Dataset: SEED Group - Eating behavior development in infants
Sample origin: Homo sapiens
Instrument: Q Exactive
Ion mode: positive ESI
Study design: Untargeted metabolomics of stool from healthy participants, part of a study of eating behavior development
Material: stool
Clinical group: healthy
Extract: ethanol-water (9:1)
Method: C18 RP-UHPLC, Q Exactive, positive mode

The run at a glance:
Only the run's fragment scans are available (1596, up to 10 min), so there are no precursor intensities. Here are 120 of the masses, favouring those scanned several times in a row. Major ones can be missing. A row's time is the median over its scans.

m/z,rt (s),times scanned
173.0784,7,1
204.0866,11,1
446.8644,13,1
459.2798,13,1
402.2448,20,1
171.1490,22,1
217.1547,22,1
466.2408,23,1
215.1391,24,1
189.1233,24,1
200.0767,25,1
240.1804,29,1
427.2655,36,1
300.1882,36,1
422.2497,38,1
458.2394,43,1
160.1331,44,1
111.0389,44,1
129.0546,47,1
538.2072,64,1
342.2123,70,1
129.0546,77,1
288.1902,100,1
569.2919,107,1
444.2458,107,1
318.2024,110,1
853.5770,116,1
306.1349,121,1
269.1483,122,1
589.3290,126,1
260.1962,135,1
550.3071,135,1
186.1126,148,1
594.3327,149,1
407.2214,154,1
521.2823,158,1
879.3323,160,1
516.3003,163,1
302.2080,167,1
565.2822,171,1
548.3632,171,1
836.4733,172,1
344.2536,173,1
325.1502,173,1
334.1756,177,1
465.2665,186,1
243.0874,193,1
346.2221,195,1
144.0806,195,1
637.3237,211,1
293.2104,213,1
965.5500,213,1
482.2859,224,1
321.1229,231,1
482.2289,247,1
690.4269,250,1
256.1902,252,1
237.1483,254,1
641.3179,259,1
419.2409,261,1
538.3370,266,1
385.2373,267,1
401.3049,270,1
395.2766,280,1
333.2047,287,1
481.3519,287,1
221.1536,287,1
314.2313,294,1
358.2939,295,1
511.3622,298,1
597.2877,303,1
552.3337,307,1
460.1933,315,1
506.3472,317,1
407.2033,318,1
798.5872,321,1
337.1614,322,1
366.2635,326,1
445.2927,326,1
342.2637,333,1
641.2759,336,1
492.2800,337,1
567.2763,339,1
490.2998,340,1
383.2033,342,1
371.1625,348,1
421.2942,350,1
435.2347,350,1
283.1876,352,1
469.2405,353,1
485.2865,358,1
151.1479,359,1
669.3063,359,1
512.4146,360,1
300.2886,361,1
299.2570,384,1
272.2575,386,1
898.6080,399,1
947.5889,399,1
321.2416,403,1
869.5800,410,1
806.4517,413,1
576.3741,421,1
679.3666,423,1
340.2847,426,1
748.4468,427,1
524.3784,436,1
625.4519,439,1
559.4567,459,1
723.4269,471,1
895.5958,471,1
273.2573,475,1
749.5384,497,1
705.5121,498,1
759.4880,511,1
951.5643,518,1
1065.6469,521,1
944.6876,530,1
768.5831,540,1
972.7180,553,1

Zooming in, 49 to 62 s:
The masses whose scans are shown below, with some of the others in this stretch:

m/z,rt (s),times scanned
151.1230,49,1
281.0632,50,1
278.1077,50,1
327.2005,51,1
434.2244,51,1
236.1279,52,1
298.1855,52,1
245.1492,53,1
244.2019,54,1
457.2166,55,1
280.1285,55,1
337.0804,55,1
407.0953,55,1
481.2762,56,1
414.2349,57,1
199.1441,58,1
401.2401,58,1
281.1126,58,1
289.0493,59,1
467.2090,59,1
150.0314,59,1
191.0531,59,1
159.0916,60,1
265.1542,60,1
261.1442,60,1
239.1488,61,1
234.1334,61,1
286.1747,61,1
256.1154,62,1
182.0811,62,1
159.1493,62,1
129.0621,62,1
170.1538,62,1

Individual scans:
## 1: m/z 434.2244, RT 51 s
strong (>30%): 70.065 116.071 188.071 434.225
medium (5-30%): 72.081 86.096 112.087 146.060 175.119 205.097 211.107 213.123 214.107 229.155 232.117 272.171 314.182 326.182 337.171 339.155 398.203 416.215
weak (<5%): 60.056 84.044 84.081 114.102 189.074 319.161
Mass differences fit H2O to 416.215, 2 H2O to 398.203, C6H10O5 to 272.171. By mass alone: 116.071 C5H10NO2+, 114.102 C5H12N3+, 112.087 C5H10N3+, 86.096 C5H12N+, 84.081 C5H10N+, 84.044 C4H6NO+, 72.081 C4H10N+, 70.065 C4H8N+.

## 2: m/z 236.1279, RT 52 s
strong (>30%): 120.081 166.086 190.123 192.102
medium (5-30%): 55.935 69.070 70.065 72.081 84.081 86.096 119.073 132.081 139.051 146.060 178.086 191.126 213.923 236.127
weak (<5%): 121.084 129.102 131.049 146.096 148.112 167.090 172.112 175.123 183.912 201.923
Likely formula C13H17NO3 ([M+H]+, ion C13H18NO3+). Estimated probability 0.96.
Peak assignments: 69.070: C5H9+ | 70.065: C4H8N+ | 72.081: C4H10N+ | 84.081: C5H10N+ | 86.096: C5H12N+ | 120.081: C8H10N+ | 132.081: C9H10N+ | 146.060: C9H8NO+ | 166.086: C9H12NO2+ | 178.086: C10H12NO2+ | 190.123: C12H16NO+ | 192.102: C11H14NO2+ | 236.127: C13H18NO3+ precursor
Possible structures for C13H17NO3 [M+H]+ (probability): Phe-C4:0, CCCC(=O)NC(Cc1ccccc1)C(=O)O, p=0.09 | 2-(2-methylpropanoylamino)-3-phenylpropanoic acid, CC(C)C(=O)NC(Cc1ccccc1)C(=O)O, p=0.05 | 2-(3-oxobutylamino)-3-phenylpropanoic acid, CC(=O)CCNC(Cc1ccccc1)C(=O)O, p=0.04 | other, p=0.82

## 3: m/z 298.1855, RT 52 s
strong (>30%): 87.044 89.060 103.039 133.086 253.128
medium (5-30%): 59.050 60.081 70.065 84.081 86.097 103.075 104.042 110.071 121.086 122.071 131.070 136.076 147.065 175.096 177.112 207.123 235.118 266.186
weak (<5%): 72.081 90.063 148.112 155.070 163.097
Likely formula C12H24O7 ([M+NH4]+, ion C12H28NO7+). Estimated probability 0.94. Likely class: Carboxylic acids and derivatives.
Peak assignments: 59.050: C3H7O+ | 87.044: C4H7O2+ | 89.060: C4H9O2+ | 103.039: C4H7O3+ | 103.075: C5H11O2+ | 131.070: C6H11O3+ | 147.065: C6H11O4+ | 177.112: C8H17O4+ | 207.123: C9H19O5+ | 235.118: C10H19O6+ | 253.128: C10H21O7+
Possible structures for C12H24O7 [M+NH4]+ (probability): CCOC(=O)COCCOCCOCCOCCO, p=0.48 | other, p=0.52

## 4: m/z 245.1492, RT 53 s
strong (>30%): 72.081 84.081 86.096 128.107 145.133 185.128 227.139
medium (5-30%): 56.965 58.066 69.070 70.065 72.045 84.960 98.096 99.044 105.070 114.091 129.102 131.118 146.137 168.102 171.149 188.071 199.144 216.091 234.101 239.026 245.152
Likely formula C11H20N2O4 ([M+H]+, ion C11H21N2O4+). Estimated probability 0.95.
Peak assignments: 58.066: C3H8N+ | 69.070: C5H9+ | 70.065: C4H8N+ | 72.045: C3H6NO+ | 72.081: C4H10N+ | 84.081: C5H10N+ | 86.096: C5H12N+ | 98.096: C6H12N+ | 99.044: C5H7O2+ | 105.070: C8H9+ | 114.091: C6H12NO+ | 128.107: C7H14NO+ | 129.102: C6H13N2O+ | 131.118: C6H15N2O+ | 145.133: C7H17N2O+ | 168.102: C9H14NO2+ | 171.149: C9H19N2O+ | 185.128: C9H17N2O2+ | 199.144: C10H19N2O2+ | 227.139: C11H19N2O3+ | 245.152: C11H21N2O4+ precursor
Possible structures for C11H20N2O4 [M+H]+ (probability): CC(=O)NCCCCCNC(=O)CCC(=O)O (in silico), p=0.20 | other, p=0.80

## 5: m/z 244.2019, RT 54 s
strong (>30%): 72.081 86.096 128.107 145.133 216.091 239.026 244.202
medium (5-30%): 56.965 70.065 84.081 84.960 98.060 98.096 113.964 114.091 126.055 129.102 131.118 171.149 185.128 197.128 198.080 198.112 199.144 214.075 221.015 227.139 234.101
Best ion formula, uncertain: C12H26N3O2+. Estimated probability 0.53.
Peak assignments: 70.065: C4H8N+ | 72.081: C4H10N+ | 84.081: C5H10N+ | 86.096: C5H12N+ | 98.060: C5H8NO+ | 98.096: C6H12N+ | 114.091: C6H12NO+ | 126.055: C6H8NO2+ | 128.107: C7H14NO+ | 129.102: C6H13N2O+ | 131.118: C6H15N2O+ | 145.133: C7H17N2O+ | 171.149: C9H19N2O+ | 185.128: C9H17N2O2+ | 199.144: C10H19N2O2+ | 244.202: C12H26N3O2+ precursor

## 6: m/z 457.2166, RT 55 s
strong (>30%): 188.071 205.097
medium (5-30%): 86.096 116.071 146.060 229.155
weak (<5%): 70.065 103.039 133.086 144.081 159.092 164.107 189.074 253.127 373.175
Best ion formula, uncertain: C21H33N2O9+. A better scan would help confirm this. Estimated probability 0.67.
Peak assignments: 70.065: C4H8N+ | 86.096: C5H12N+ | 116.071: C5H10NO2+ | 146.060: C9H8NO+ | 188.071: C11H10NO2+ | 205.097: C11H13N2O2+ | 229.155: C11H21N2O3+

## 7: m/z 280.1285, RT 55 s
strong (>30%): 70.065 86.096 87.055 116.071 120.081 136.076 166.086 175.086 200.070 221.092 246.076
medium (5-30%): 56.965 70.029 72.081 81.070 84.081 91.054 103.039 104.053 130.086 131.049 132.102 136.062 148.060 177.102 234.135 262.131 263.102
Formula C13H17N3O4, ion [M+H]+. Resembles asparaginyl-phenylalanine (NC(=O)CC(N)C(=O)NC(Cc1ccccc1)C(=O)O) but not peak for peak; possibly an isomer. Belongs to Organic acids and derivatives > Carboxylic acids and derivatives.
Peak assignments: 70.029: C3H4NO+ | 70.065: C4H8N+ | 72.081: C4H10N+ | 84.081: C5H10N+ | 86.096: C5H12N+ | 87.055: C3H7N2O+ | 91.054: C7H7+ | 120.081: C8H10N+ | 130.086: C6H12NO2+ | 131.049: C9H7O+ | 166.086: C9H12NO2+ | 175.086: C10H11N2O+ | 177.102: C10H13N2O+ | 200.070: C12H10NO2+ | 221.092: C11H13N2O3+ | 263.102: C13H15N2O4+

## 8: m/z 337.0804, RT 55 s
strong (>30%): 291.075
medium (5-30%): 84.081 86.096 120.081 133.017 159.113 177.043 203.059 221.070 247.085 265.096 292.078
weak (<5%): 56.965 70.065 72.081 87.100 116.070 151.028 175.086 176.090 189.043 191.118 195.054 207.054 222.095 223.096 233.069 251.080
Likely metal adduct ion. Estimated probability 0.57.

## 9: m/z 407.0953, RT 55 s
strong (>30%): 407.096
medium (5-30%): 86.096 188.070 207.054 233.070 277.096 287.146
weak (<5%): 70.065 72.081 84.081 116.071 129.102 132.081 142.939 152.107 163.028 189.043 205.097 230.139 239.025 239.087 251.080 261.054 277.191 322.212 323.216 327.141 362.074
Mass differences fit CH3NO to 362.074. By mass alone: 132.081 C9H10N+, 116.071 C5H10NO2+, 86.096 C5H12N+, 84.081 C5H10N+, 72.081 C4H10N+, 70.065 C4H8N+.

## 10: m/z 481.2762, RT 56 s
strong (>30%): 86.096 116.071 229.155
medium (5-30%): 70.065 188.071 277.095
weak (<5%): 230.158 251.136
By mass alone: 116.071 C5H10NO2+, 86.096 C5H12N+, 70.065 C4H8N+.

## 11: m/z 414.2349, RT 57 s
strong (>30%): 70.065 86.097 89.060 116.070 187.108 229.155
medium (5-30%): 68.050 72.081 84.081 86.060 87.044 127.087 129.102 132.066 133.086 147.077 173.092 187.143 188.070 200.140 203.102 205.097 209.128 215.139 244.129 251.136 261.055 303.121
Best ion formula, uncertain: C18H32N5O6+. Estimated probability 0.63.
Peak assignments: 68.050: C4H6N+ | 70.065: C4H8N+ | 72.081: C4H10N+ | 84.081: C5H10N+ | 86.060: C4H8NO+ | 86.097: C5H12N+ | 87.044: C4H7O2+ | 89.060: C4H9O2+ | 116.070: C5H10NO2+ | 127.087: C6H11N2O+ | 129.102: C6H13N2O+ | 132.066: C5H10NO3+ | 147.077: C5H11N2O3+ | 173.092: C7H13N2O3+ | 187.108: C8H15N2O3+ | 187.143: C9H19N2O2+ | 188.070: C11H10NO2+ | 200.140: C9H18N3O2+ | 203.102: C8H15N2O4+ | 205.097: C11H13N2O2+ | 209.128: C11H17N2O2+ | 215.139: C10H19N2O3+ | 229.155: C11H21N2O3+ | 244.129: C10H18N3O4+ | 303.121: C15H17N3O4+•

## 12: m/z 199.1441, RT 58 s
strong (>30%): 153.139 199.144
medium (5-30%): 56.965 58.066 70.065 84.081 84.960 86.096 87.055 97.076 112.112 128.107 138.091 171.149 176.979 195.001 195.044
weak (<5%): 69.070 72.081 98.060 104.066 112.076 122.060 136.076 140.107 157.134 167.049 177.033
Best ion formula, uncertain: C10H19N2O2+. Estimated probability 0.78.
Peak assignments: 58.066: C3H8N+ | 69.070: C5H9+ | 70.065: C4H8N+ | 72.081: C4H10N+ | 84.081: C5H10N+ | 86.096: C5H12N+ | 87.055: C3H7N2O+ | 97.076: C5H9N2+ | 98.060: C5H8NO+ | 112.076: C6H10NO+ | 112.112: C7H14N+ | 122.060: C7H8NO+ | 128.107: C7H14NO+ | 136.076: C8H10NO+ | 138.091: C8H12NO+ | 140.107: C8H14NO+ | 153.139: C9H17N2+ | 157.134: C8H17N2O+ | 171.149: C9H19N2O+ | 199.144: C10H19N2O2+ precursor

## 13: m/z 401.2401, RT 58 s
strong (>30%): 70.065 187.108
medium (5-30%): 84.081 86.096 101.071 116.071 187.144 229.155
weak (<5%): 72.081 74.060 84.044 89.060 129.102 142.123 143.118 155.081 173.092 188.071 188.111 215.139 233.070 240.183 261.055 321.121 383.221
Likely formula C18H32N4O6 ([M+H]+, ion C18H33N4O6+). Estimated probability 0.97. Likely class: Polypeptides.
Peak assignments: 70.065: C4H8N+ | 72.081: C4H10N+ | 84.081: C5H10N+ | 86.096: C5H12N+ | 101.071: C4H9N2O+ | 116.071: C5H10NO2+ | 187.108: C8H15N2O3+ | 187.144: C9H19N2O2+ | 215.139: C10H19N2O3+ | 229.155: C11H21N2O3+
Possible structures for C18H32N4O6 [M+H]+ (probability): CCC(C)C(NC(=O)C(N)C(C)O)C(=O)N1CCCC1C(=O)NC(C)C(=O)O (in silico), p=0.08 | CC(C)CC(NC(=O)C(N)C(C)O)C(=O)N1CCCC1C(=O)NC(C)C(=O)O (in silico), p=0.06 | other, p=0.86

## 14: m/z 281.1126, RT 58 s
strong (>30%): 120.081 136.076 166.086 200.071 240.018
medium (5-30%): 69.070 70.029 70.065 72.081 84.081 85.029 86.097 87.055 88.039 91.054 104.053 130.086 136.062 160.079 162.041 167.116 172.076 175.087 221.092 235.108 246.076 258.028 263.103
[M+H]+ of C13H16N2O5. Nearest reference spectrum Asp-Phe, NC(CC(=O)O)C(O)=NC(Cc1ccccc1)C(=O)O; the fit is partial, so an isomer is as likely. Class: Carboxylic acids and derivatives.
Peak assignments: 70.029: C3H4NO+ | 88.039: C3H6NO2+ | 91.054: C7H7+ | 120.081: C8H10N+ | 166.086: C9H12NO2+ | 172.076: C11H10NO+ | 175.087: C10H11N2O+ | 200.071: C12H10NO2+ | 221.092: C11H13N2O3+ | 235.108: C12H15N2O3+ | 246.076: C13H12NO4+ | 263.103: C13H15N2O4+

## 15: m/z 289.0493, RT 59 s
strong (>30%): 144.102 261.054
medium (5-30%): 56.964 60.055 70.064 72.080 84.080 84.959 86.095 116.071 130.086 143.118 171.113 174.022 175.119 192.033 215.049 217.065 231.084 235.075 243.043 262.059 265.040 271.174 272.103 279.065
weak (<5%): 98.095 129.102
Mass differences fit CO to 261.054. By mass alone: 130.086 C6H12NO2+, 116.071 C5H10NO2+, 72.080 C4H10N+, 70.064 C4H8N+. Ranked ion formulas (unconfirmed): C12H15Cl2N2O2+, score 0.36.

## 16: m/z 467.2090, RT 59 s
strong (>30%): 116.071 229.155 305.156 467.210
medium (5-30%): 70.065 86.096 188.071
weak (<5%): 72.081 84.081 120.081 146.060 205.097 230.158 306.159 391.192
Mass differences fit C6H10O5 to 305.156. By mass alone: 120.081 C8H10N+, 116.071 C5H10NO2+, 86.096 C5H12N+, 70.065 C4H8N+.

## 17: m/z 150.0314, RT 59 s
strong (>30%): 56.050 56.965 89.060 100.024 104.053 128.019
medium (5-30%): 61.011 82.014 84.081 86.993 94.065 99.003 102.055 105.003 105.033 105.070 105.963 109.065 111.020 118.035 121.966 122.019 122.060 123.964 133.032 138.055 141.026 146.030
By mass alone: 102.055 C4H8NO2+, 89.060 C4H9O2+, 56.050 C3H6N+.

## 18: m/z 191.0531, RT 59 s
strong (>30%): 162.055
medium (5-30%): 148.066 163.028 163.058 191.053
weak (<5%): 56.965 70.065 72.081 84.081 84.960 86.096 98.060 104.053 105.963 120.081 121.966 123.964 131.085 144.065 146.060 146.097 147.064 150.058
Tentatively Kynurenic acid, O=C(O)c1cc(=O)c2ccccc2[nH]1 (C10H7NO3, [M+H]+). The selected precursor is its M+1 isotope peak. Estimated probability 0.62.

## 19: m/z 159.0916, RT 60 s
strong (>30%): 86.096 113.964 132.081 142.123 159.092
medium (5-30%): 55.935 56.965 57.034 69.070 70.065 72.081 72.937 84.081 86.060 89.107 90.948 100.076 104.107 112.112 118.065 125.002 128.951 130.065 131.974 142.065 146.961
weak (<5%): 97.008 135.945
Best ion formula, uncertain: C10H11N2+. Much of the strong signal is not assigned to this ion.

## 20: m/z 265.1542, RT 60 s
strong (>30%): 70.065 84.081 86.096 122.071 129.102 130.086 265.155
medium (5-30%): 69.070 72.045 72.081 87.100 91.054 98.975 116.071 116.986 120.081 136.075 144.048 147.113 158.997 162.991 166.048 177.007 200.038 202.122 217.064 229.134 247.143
Likely formula C14H20N2O3 ([M+H]+, ion C14H21N2O3+). Estimated probability 0.95. Likely class: Carboxylic acids and derivatives.
Peak assignments: 69.070: C5H9+ | 70.065: C4H8N+ | 72.045: C3H6NO+ | 72.081: C4H10N+ | 84.081: C5H10N+ | 86.096: C5H12N+ | 91.054: C7H7+ | 116.071: C5H10NO2+ | 120.081: C8H10N+ | 129.102: C6H13N2O+ | 130.086: C6H12NO2+ | 136.075: C8H10NO+ | 147.113: C6H15N2O2+ | 202.122: C13H16NO+ | 229.134: C14H17N2O+ | 247.143: C14H19N2O2+ | 265.155: C14H21N2O3+ precursor

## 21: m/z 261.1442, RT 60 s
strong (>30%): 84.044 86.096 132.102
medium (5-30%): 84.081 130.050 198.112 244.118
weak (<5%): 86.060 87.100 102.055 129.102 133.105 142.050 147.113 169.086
C11H20N2O5, seen as [M+H]+. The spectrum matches gamma-Glutamylleucine, CC(C)CC(NC(=O)CCC(N)C(=O)O)C(=O)O (MSI level 2). Regioisomers cannot be ruled out by MS2. Class: Carboxylic acids and derivatives.
Peak assignments: 84.044: C4H6NO+ | 86.060: C4H8NO+ | 86.096: C5H12N+ | 102.055: C4H8NO2+ | 130.050: C5H8NO3+ | 132.102: C6H14NO2+ | 142.050: C6H8NO3+ | 169.086: C9H13O3+ | 198.112: C10H16NO3+ | 244.118: C11H18NO5+

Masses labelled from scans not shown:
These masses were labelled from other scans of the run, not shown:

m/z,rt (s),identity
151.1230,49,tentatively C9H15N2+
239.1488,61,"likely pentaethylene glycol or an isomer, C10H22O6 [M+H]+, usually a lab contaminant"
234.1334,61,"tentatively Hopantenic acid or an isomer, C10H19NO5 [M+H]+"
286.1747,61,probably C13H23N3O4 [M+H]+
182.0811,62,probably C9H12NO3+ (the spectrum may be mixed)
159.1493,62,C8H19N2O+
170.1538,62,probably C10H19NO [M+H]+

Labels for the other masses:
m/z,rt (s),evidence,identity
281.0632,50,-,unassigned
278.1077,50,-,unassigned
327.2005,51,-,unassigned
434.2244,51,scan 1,unassigned
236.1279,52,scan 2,probably C13H17NO3 [M+H]+
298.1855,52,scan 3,probably C12H24O7 [M+NH4]+
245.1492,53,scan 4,probably C11H20N2O4 [M+H]+
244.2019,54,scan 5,tentatively C12H26N3O2+
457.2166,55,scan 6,tentatively C21H33N2O9+
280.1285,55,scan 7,"tentatively asparaginyl-phenylalanine or an isomer, C13H17N3O4 [M+H]+"
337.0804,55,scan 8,probably a metal adduct ion
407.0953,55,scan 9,unassigned
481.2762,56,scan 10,unassigned
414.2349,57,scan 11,tentatively C18H32N5O6+
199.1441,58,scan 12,tentatively C10H19N2O2+
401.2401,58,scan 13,probably C18H32N4O6 [M+H]+
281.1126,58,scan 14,"tentatively Asp-Phe or an isomer, C13H16N2O5 [M+H]+"
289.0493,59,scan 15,unassigned
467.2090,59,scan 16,unassigned
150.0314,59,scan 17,unassigned
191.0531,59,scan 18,perhaps an isotope peak of C10H8NO3+
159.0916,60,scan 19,tentatively C10H11N2+ (the spectrum may be mixed)
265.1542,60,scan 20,probably C14H20N2O3 [M+H]+
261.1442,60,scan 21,"putatively gamma-Glutamylleucine or an isomer, C11H20N2O5 [M+H]+"
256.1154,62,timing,probably [M+Na]+ of the molecule that gives 234.1334 (tentatively Hopantenic acid or an isomer)
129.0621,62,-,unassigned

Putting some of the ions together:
- At 61 s, 2 masses probably come from one molecule, tentatively Hopantenic acid or an isomer (C10H19NO5): 234.1334 [M+H]+ and 256.1154 [M+Na]+.